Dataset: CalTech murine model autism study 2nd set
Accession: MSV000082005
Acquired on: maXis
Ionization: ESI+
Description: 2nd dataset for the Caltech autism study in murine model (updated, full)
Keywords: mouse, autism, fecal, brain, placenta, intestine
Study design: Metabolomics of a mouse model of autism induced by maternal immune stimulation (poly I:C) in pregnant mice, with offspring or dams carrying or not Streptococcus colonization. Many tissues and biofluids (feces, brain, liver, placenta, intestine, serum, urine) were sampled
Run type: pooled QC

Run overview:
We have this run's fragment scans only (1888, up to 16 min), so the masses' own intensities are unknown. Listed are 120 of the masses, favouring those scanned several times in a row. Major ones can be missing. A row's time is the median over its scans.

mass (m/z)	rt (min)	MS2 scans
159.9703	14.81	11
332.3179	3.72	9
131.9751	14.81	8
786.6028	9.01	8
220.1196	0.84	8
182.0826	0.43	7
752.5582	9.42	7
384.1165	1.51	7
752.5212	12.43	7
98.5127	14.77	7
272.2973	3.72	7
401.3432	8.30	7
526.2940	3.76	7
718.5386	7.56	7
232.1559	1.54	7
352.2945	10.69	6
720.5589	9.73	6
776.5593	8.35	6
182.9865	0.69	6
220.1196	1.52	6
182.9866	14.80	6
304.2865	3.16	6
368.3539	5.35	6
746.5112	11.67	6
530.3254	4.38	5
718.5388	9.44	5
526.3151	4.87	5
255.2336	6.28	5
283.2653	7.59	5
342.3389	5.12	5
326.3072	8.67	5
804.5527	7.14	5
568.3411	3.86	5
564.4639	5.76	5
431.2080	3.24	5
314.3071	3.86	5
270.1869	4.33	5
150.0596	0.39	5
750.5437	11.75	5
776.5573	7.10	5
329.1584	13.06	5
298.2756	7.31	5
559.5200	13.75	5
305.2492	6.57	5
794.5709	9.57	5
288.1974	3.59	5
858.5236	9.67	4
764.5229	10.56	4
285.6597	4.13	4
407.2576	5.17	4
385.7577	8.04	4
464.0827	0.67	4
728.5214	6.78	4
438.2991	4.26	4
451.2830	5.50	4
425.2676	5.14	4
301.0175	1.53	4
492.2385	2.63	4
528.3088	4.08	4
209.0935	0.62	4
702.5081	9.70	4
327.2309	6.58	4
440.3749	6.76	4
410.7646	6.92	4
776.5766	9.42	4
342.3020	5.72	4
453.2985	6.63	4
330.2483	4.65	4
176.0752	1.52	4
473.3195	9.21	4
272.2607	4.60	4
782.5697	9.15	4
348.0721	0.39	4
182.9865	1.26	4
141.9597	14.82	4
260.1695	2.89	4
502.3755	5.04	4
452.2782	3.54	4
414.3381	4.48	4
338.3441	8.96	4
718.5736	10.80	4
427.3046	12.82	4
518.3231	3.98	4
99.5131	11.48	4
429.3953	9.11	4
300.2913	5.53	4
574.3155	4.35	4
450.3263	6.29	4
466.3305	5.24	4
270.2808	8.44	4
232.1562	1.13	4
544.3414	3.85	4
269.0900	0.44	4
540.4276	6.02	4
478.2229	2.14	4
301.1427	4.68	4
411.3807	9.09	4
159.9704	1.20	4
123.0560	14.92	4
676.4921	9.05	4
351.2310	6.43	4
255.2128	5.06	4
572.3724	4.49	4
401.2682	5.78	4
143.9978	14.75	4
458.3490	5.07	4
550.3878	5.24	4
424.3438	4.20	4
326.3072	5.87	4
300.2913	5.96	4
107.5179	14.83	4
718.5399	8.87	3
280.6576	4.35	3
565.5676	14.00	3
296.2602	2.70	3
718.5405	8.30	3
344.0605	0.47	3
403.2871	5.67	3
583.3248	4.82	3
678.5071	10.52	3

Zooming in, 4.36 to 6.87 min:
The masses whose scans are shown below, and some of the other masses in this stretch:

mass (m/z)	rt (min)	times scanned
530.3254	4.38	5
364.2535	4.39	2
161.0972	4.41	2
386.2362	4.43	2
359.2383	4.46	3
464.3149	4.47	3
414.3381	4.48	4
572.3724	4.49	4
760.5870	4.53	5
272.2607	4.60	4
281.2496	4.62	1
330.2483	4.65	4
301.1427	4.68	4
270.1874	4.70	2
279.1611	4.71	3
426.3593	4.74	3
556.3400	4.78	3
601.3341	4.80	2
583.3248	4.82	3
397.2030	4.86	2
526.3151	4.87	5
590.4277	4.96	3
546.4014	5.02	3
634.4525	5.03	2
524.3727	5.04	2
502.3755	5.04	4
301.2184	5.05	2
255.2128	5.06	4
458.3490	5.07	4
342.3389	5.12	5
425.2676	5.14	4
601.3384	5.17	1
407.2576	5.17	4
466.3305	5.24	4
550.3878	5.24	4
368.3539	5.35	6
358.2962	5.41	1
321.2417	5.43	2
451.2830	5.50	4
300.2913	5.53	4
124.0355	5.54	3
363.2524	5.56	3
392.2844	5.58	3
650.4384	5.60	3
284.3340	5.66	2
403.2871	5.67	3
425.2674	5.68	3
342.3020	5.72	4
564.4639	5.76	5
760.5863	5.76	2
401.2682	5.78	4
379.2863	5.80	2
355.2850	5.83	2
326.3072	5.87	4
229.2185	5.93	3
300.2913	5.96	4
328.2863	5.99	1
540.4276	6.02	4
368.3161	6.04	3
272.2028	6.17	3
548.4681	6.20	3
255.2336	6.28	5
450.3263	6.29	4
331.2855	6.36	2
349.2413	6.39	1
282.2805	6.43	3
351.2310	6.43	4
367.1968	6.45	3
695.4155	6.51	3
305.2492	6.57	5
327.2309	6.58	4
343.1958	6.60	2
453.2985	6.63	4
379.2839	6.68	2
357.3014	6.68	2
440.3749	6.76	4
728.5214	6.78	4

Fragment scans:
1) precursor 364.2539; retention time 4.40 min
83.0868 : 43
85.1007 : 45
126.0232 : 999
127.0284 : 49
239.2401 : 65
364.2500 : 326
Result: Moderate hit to Tau-C16:0, C(CCCCCCCCCCCC)CCC(=O)NCCS(=O)(=O)O; C18H37NO4S as [M+H]+. The formula is firmer than the structure. The spectrum does not place double bonds or branches.
Peaks: 83.0868: C6H11+; 85.1007: C6H13+; 126.0232: C2H8NO3S+; 239.2401: C16H31O+; 364.2500: precursor

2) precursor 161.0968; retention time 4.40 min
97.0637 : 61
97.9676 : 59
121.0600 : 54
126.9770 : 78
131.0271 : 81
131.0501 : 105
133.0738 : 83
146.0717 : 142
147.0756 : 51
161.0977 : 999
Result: Ion formula probably C11H13O+. This spectrum alone may not be enough to confirm it.

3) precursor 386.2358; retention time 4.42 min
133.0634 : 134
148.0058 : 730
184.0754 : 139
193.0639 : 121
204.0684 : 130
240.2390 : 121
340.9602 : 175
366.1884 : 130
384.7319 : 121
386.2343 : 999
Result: Appears at about the same time as scan 1, and the two masses fit one molecule, C18H37NO4S, as [M+H]+ there and [M+Na]+ here. So this ion is probably C18H37NNaO4S+.

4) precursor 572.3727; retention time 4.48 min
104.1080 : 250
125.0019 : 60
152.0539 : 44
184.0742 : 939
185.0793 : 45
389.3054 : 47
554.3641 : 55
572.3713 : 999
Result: LPC 22:4, C30H54NO7P, [M+H]+; lysophosphatidylcholine by its class-specific fragments.
Peaks: 104.1080: C5H14NO+; 125.0019: C2H6O4P+; 184.0742: C5H15NO4P+; 389.3054: C25H41O3+; 554.3641: C30H53NO6P+ (H2O lost); 572.3713: precursor

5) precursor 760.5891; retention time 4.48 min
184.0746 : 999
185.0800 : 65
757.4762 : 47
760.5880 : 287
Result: [M+H]+ of PC 34:1, C42H82NO8P (rule-based lipid annotation). Sum composition; the individual chains are not resolved.
Peaks: 184.0746: C5H15NO4P+; 760.5880: precursor

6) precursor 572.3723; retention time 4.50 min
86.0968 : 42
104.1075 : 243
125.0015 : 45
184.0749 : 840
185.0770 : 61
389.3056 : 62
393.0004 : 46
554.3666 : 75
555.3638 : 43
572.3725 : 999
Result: Fragments are those of a lysophosphatidylcholine. Mass fits LPC 22:4, C30H54NO7P, as [M+H]+.
Peaks: 86.0968: C5H12N+; 104.1075: C5H14NO+; 125.0015: C2H6O4P+; 389.3056: C25H41O3+; 554.3666: C30H53NO6P+ (H2O lost); 572.3725: precursor

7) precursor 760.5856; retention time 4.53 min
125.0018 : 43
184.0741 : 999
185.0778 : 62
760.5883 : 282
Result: Lipid: PC 34:1 (C42H82NO8P, [M+H]+). Only the total of carbons and double bonds is known.
Peaks: 125.0018: C2H6O4P+; 184.0741: C5H15NO4P+; 760.5883: precursor

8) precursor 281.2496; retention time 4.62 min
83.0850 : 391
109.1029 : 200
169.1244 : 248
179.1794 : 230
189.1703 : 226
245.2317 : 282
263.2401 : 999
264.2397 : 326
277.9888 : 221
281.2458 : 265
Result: Ion formula probably C18H33O2+.

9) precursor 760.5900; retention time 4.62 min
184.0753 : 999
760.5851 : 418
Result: Fragments are those of a phosphatidylcholine. Mass fits PC 34:1, C42H82NO8P, as [M+H]+.

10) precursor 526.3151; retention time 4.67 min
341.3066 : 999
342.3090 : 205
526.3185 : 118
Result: The ion is C24H49NO9P+.
Peaks: 341.3066: C21H41O3+; 526.3185: precursor

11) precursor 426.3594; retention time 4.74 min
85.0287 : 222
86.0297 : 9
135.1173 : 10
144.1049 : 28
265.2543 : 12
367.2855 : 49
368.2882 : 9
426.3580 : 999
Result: The ion is C25H48NO4+.
Peaks: 85.0287: C4H5O2+; 135.1173: C10H15+; 265.2543: C18H33O+; 367.2855: C22H39O4+ (C3H9N lost); 426.3580: precursor

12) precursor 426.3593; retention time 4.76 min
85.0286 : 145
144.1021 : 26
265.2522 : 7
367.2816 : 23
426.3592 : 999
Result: acylcarnitine; CAR 18:1; C25H47NO4; [M+H]+.
Peaks: 85.0286: C4H5O2+; 144.1021: C7H14NO2+; 265.2522: C18H33O+; 426.3592: precursor

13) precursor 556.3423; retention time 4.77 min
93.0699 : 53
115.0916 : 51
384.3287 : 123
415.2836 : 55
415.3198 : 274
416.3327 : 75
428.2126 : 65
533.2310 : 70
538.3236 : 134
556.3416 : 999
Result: Level 3: LPE 24:5 | C29H50NO7P | [M+H]+.
Peaks: 93.0699: C7H9+; 384.3287: C26H42NO+; 415.3198: C27H43O3+; 416.3327: C23H47NO3P+; 556.3416: precursor

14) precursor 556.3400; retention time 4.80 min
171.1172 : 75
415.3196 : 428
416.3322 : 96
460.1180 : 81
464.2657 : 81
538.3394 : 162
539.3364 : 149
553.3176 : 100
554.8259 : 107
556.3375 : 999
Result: [M+H]+ of LPE 24:5, C29H50NO7P (rule-based lipid annotation).
Peaks: 171.1172: C13H15+; 415.3196: C27H43O3+; 416.3322: C23H47NO3P+; 556.3375: precursor

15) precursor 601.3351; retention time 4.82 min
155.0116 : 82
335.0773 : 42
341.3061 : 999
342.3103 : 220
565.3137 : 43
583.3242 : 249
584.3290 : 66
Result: [M+H]+ of LPI 18:0, C27H53O12P.
Peaks: 155.0116: C3H8O5P+; 335.0773: C9H20O11P+; 341.3061: C21H41O3+; 565.3137: C27H50O10P+ (2 H2O lost); 583.3242: C27H52O11P+ (H2O lost)

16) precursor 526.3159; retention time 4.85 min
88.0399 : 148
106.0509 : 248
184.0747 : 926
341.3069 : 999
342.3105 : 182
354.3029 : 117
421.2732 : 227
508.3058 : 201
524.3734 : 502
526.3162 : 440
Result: [M+H]+ of LPS 18:0, C24H48NO9P.
Peaks: 88.0399: C3H6NO2+; 106.0509: C3H8NO3+; 341.3069: C21H41O3+; 354.3029: C21H40NO3+; 421.2732: C21H42O6P+; 508.3058: C24H47NO8P+ (H2O lost); 526.3162: precursor

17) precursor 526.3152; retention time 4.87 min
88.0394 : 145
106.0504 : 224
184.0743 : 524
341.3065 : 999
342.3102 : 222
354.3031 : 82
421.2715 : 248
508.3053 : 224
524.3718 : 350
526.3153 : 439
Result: [M+H]+ of LPS 18:0, C24H48NO9P.
Peaks: 88.0394: C3H6NO2+; 106.0504: C3H8NO3+; 184.0743: C5H15NO4P+; 341.3065: C21H41O3+; 354.3031: C21H40NO3+; 421.2715: C21H42O6P+; 508.3053: C24H47NO8P+ (H2O lost); 526.3153: precursor

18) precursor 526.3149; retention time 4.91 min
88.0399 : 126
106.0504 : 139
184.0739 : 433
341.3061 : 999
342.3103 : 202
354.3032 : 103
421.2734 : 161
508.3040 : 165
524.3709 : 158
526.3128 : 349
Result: [M+H]+ of LPS 18:0, C24H48NO9P.
Peaks: 88.0399: C3H6NO2+; 106.0504: C3H8NO3+; 184.0739: C5H15NO4P+; 341.3061: C21H41O3+; 354.3032: C21H40NO3+; 421.2734: C21H42O6P+; 508.3040: C24H47NO8P+ (H2O lost); 526.3128: precursor

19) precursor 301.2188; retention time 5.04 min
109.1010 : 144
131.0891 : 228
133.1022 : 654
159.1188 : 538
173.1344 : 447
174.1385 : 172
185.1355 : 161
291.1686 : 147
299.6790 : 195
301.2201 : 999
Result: The ion is C20H29O2+.
Peaks: 109.1010: C8H13+; 133.1022: C10H13+; 159.1188: C12H15+; 173.1344: C13H17+; 185.1355: C14H17+; 301.2201: precursor

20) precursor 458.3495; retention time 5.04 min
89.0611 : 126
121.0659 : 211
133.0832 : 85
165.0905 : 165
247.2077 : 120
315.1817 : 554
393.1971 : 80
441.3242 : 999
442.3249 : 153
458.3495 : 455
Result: Ion C25H48NO6+, likely [M+NH4]+ of C25H44O6; structure open. Class: Benzene and substituted derivatives.
Peaks: 121.0659: C8H9O+; 165.0905: C10H13O2+; 247.2077: C17H27O+; 315.1817: C16H27O6+; 441.3242: C25H45O6+ (NH3 lost); 458.3495: precursor
Structure candidates for C25H44O6 [M+NH4]+, most likely first: 0.50 CCCCCCC(C)(C)c1ccc(OCCOCCOCCOCCOCCO)cc1; 0.06 CCCCCCCCCc1ccc(OCCOCCOCCOCCOCCO)cc1; 0.04 CCC(C)CCC(CC)c1ccc(OCCOCCOCCOCCOCCO)cc1; 0.04 CCCCCC(C)(CC)c1ccc(OCCOCCOCCOCCOCCO)cc1; 0.36 none of these

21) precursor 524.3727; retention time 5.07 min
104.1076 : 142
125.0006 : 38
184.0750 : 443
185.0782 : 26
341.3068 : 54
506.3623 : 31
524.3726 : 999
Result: Lipid: LPC 18:0 (C26H54NO7P, [M+H]+).
Peaks: 104.1076: C5H14NO+; 125.0006: C2H6O4P+; 341.3068: C21H41O3+; 506.3623: C26H53NO6P+ (H2O lost); 524.3726: precursor

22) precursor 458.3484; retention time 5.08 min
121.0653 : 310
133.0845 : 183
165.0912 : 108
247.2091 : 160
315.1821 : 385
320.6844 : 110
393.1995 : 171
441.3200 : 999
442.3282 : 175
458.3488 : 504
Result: Ion C25H48NO6+, likely [M+NH4]+ of C25H44O6; structure open.
Peaks: 121.0653: C8H9O+; 165.0912: C10H13O2+; 247.2091: C17H27O+; 315.1821: C16H27O6+; 441.3200: C25H45O6+ (NH3 lost); 458.3488: precursor
Structure candidates for C25H44O6 [M+NH4]+, most likely first: 0.50 CCCCCCC(C)(C)c1ccc(OCCOCCOCCOCCOCCO)cc1; 0.06 CCCCCCCCCc1ccc(OCCOCCOCCOCCOCCO)cc1; 0.04 CCC(C)CCC(CC)c1ccc(OCCOCCOCCOCCOCCO)cc1; 0.04 CCCCCC(C)(CC)c1ccc(OCCOCCOCCOCCOCCO)cc1; 0.36 none of these

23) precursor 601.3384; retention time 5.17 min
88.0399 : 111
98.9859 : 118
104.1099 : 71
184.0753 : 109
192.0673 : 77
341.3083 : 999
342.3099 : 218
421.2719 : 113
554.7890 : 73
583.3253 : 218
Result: Tentatively the lipid LPI 18:0 (C27H53O12P, [M+H]+).
Peaks: 98.9859: H4O4P+; 341.3083: C21H41O3+; 421.2719: C21H42O6P+; 583.3253: C27H52O11P+ (H2O lost)

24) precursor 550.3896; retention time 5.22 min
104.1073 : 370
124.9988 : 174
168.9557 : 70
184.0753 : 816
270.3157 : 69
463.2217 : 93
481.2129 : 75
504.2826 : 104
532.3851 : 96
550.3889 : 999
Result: Fragments are those of a lysophosphatidylcholine. Mass fits LPC 20:1, C28H56NO7P, as [M+H]+.
Peaks: 104.1073: C5H14NO+; 124.9988: C2H6O4P+; 168.9557: C2H2O7P+; 270.3157: C18H40N+; 532.3851: C28H55NO6P+ (H2O lost); 550.3889: precursor

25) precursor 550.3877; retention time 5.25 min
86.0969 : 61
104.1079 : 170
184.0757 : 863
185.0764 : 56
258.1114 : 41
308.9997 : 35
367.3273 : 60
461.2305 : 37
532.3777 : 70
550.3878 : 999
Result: LPC 20:1, C28H56NO7P, [M+H]+; lysophosphatidylcholine by its class-specific fragments. The chain is known only by its carbons and double bonds.
Peaks: 86.0969: C5H12N+; 104.1079: C5H14NO+; 532.3777: C28H55NO6P+ (H2O lost); 550.3878: precursor

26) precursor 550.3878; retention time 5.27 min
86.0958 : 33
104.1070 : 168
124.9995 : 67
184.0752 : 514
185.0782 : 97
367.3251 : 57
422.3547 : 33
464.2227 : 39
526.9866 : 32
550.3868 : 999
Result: [M+H]+ of LPC 20:1, C28H56NO7P (rule-based lipid annotation).
Peaks: 86.0958: C5H12N+; 104.1070: C5H14NO+; 124.9995: C2H6O4P+; 367.3251: C23H43O3+; 550.3868: precursor

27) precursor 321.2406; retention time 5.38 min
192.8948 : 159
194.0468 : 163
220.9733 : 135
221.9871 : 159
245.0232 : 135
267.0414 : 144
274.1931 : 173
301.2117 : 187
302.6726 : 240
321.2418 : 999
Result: Ion formula probably C18H34NaO3+. This ion alone may not settle the call. Some main peaks are unassigned, so the spectrum may be mixed.

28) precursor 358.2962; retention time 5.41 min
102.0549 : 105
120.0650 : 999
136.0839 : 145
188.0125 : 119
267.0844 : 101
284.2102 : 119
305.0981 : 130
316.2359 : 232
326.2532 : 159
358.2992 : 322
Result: Ion formula probably C20H40NO4+.
Peaks: 102.0549: C4H8NO2+; 120.0650: C4H10NO3+; 358.2992: precursor

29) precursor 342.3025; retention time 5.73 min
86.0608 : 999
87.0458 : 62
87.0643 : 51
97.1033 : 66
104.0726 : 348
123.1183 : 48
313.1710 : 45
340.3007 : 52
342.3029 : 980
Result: Formula C20H39NO3, ion [M+H]+. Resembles GABA-C16:0 (CCCCCCCCCCCCCCCC(=O)NCCCC(=O)O) but not peak for peak; possibly an isomer. Branching and double-bond position are not determined by this spectrum.
Peaks: 86.0608: C4H8NO+; 87.0458: C4H7O2+; 97.1033: C7H13+; 104.0726: C4H10NO2+; 123.1183: C9H15+; 342.3029: precursor

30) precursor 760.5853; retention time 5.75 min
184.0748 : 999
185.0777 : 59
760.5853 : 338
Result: Fragments are those of a phosphatidylcholine. Mass fits PC 34:1, C42H82NO8P, as [M+H]+.

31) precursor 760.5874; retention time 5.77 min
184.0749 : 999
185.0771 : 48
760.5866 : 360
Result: Fragments are those of a phosphatidylcholine. Mass fits PC 34:1, C42H82NO8P, as [M+H]+.

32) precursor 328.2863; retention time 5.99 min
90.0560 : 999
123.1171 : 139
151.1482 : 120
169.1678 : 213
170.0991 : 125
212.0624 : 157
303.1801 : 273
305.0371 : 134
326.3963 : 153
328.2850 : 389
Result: Ion C19H38NO3+, likely [M+H]+ of C19H37NO3; structure open.

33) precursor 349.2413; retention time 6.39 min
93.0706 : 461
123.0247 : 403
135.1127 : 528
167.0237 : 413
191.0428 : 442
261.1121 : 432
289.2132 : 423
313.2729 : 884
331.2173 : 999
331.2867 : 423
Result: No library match. No formula scored well.

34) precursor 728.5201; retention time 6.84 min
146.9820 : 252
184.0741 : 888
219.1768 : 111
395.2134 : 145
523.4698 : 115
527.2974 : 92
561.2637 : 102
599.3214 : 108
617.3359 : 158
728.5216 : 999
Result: Likely the lipid PC 32:3 (C40H74NO8P, [M+H]+).
Peaks: 184.0741: C5H15NO4P+; 219.1768: C15H23O+; 728.5216: precursor

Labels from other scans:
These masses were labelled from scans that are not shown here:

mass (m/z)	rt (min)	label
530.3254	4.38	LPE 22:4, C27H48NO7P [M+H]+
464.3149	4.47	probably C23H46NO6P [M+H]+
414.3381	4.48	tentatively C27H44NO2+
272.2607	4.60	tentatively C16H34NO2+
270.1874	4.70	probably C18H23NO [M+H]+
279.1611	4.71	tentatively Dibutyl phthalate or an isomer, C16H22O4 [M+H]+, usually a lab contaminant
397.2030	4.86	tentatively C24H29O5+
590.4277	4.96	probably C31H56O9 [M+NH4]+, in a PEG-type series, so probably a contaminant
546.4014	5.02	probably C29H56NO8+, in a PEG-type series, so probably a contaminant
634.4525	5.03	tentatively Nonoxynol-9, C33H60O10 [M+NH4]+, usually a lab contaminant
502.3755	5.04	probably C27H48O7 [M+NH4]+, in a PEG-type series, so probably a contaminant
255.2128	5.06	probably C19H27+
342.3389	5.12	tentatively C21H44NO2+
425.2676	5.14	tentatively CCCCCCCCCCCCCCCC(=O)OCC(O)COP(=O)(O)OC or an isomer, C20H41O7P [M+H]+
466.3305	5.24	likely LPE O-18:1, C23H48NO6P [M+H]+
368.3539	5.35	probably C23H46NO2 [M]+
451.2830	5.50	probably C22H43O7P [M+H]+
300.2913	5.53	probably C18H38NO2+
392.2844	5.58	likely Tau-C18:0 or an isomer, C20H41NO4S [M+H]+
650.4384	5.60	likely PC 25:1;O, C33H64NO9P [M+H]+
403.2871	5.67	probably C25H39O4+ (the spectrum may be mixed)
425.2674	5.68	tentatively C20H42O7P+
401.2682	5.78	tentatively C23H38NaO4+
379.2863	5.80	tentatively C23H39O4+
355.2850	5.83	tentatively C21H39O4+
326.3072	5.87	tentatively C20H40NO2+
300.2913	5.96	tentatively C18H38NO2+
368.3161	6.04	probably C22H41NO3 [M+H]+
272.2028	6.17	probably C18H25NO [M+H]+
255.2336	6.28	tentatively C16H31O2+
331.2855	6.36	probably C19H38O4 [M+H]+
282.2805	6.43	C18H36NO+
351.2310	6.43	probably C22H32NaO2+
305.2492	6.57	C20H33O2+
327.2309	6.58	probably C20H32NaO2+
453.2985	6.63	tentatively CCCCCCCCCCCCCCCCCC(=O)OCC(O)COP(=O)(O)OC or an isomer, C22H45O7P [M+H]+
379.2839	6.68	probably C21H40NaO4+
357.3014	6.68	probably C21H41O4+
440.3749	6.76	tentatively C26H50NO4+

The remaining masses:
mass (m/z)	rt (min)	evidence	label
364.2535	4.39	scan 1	tentatively Tau-C16:0 or an isomer, C18H37NO4S [M+H]+
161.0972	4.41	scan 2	tentatively C11H13O+
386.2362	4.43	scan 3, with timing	probably [M+Na]+ of the molecule that gives 364.2535 (tentatively Tau-C16:0 or an isomer)
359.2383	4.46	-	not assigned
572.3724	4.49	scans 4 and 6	LPC 22:4, C30H54NO7P [M+H]+
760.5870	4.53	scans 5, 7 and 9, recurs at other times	PC 34:1, C42H82NO8P [M+H]+ (perhaps background, or a peak's tail)
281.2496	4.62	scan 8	tentatively C18H33O2+
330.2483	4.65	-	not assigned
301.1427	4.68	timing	probably [M+Na]+ of the molecule that gives 279.1611 (tentatively Dibutyl phthalate or an isomer), usually a lab contaminant
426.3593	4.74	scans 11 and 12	CAR 18:1, C25H47NO4 [M+H]+
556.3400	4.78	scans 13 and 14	LPE 24:5, C29H50NO7P [M+H]+
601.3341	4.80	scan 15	LPI 18:0, C27H53O12P [M+H]+
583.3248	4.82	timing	probably [M+H-H2O]+ of the molecule that gives 601.3341 (LPI 18:0)
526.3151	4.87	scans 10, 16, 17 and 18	LPS 18:0, C24H48NO9P [M+H]+
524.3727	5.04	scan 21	LPC 18:0, C26H54NO7P [M+H]+
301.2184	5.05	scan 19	C20H29O2+
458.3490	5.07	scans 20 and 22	probably C25H44O6 [M+NH4]+, in a PEG-type series, so probably a contaminant
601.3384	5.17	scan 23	tentatively LPI 18:0, C27H53O12P [M+H]+
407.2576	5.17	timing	probably [M+H-H2O]+ of the molecule that gives 425.2676 (tentatively CCCCCCCCCCCCCCCC(=O)OCC(O)COP(=O)(O)OC or an isomer)
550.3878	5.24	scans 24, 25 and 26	LPC 20:1, C28H56NO7P [M+H]+
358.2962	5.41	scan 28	tentatively C20H40NO4+
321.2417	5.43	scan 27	tentatively C18H34NaO3+ (the spectrum may be mixed)
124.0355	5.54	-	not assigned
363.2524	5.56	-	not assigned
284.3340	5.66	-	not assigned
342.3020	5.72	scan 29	tentatively GABA-C16:0 or an isomer, C20H39NO3 [M+H]+
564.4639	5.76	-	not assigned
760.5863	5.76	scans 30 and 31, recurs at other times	PC 34:1, C42H82NO8P [M+H]+ (perhaps background, or a peak's tail)
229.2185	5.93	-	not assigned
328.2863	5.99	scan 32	probably C19H37NO3 [M+H]+
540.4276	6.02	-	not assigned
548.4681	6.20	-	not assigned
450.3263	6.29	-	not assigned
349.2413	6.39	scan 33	not assigned
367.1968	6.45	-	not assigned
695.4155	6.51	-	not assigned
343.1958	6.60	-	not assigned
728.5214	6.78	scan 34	likely PC 32:3, C40H74NO8P [M+H]+

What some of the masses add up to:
- At 4.39 min, 2 masses probably come from one molecule, tentatively Tau-C16:0 or an isomer (C18H37NO4S): 364.2535 [M+H]+ and 386.2362 [M+Na]+.
- At 4.71 min, 2 masses probably come from one molecule, tentatively Dibutyl phthalate or an isomer (C16H22O4), usually a lab contaminant: 279.1611 [M+H]+ and 301.1427 [M+Na]+.
- At 4.80 min, 2 masses probably come from one molecule, LPI 18:0 (C27H53O12P): 601.3341 [M+H]+ and 583.3248 [M+H-H2O]+.
- At 5.14 min, 2 masses probably come from one molecule, tentatively CCCCCCCCCCCCCCCC(=O)OCC(O)COP(=O)(O)OC or an isomer (C20H41O7P): 425.2676 [M+H]+ and 407.2576 [M+H-H2O]+.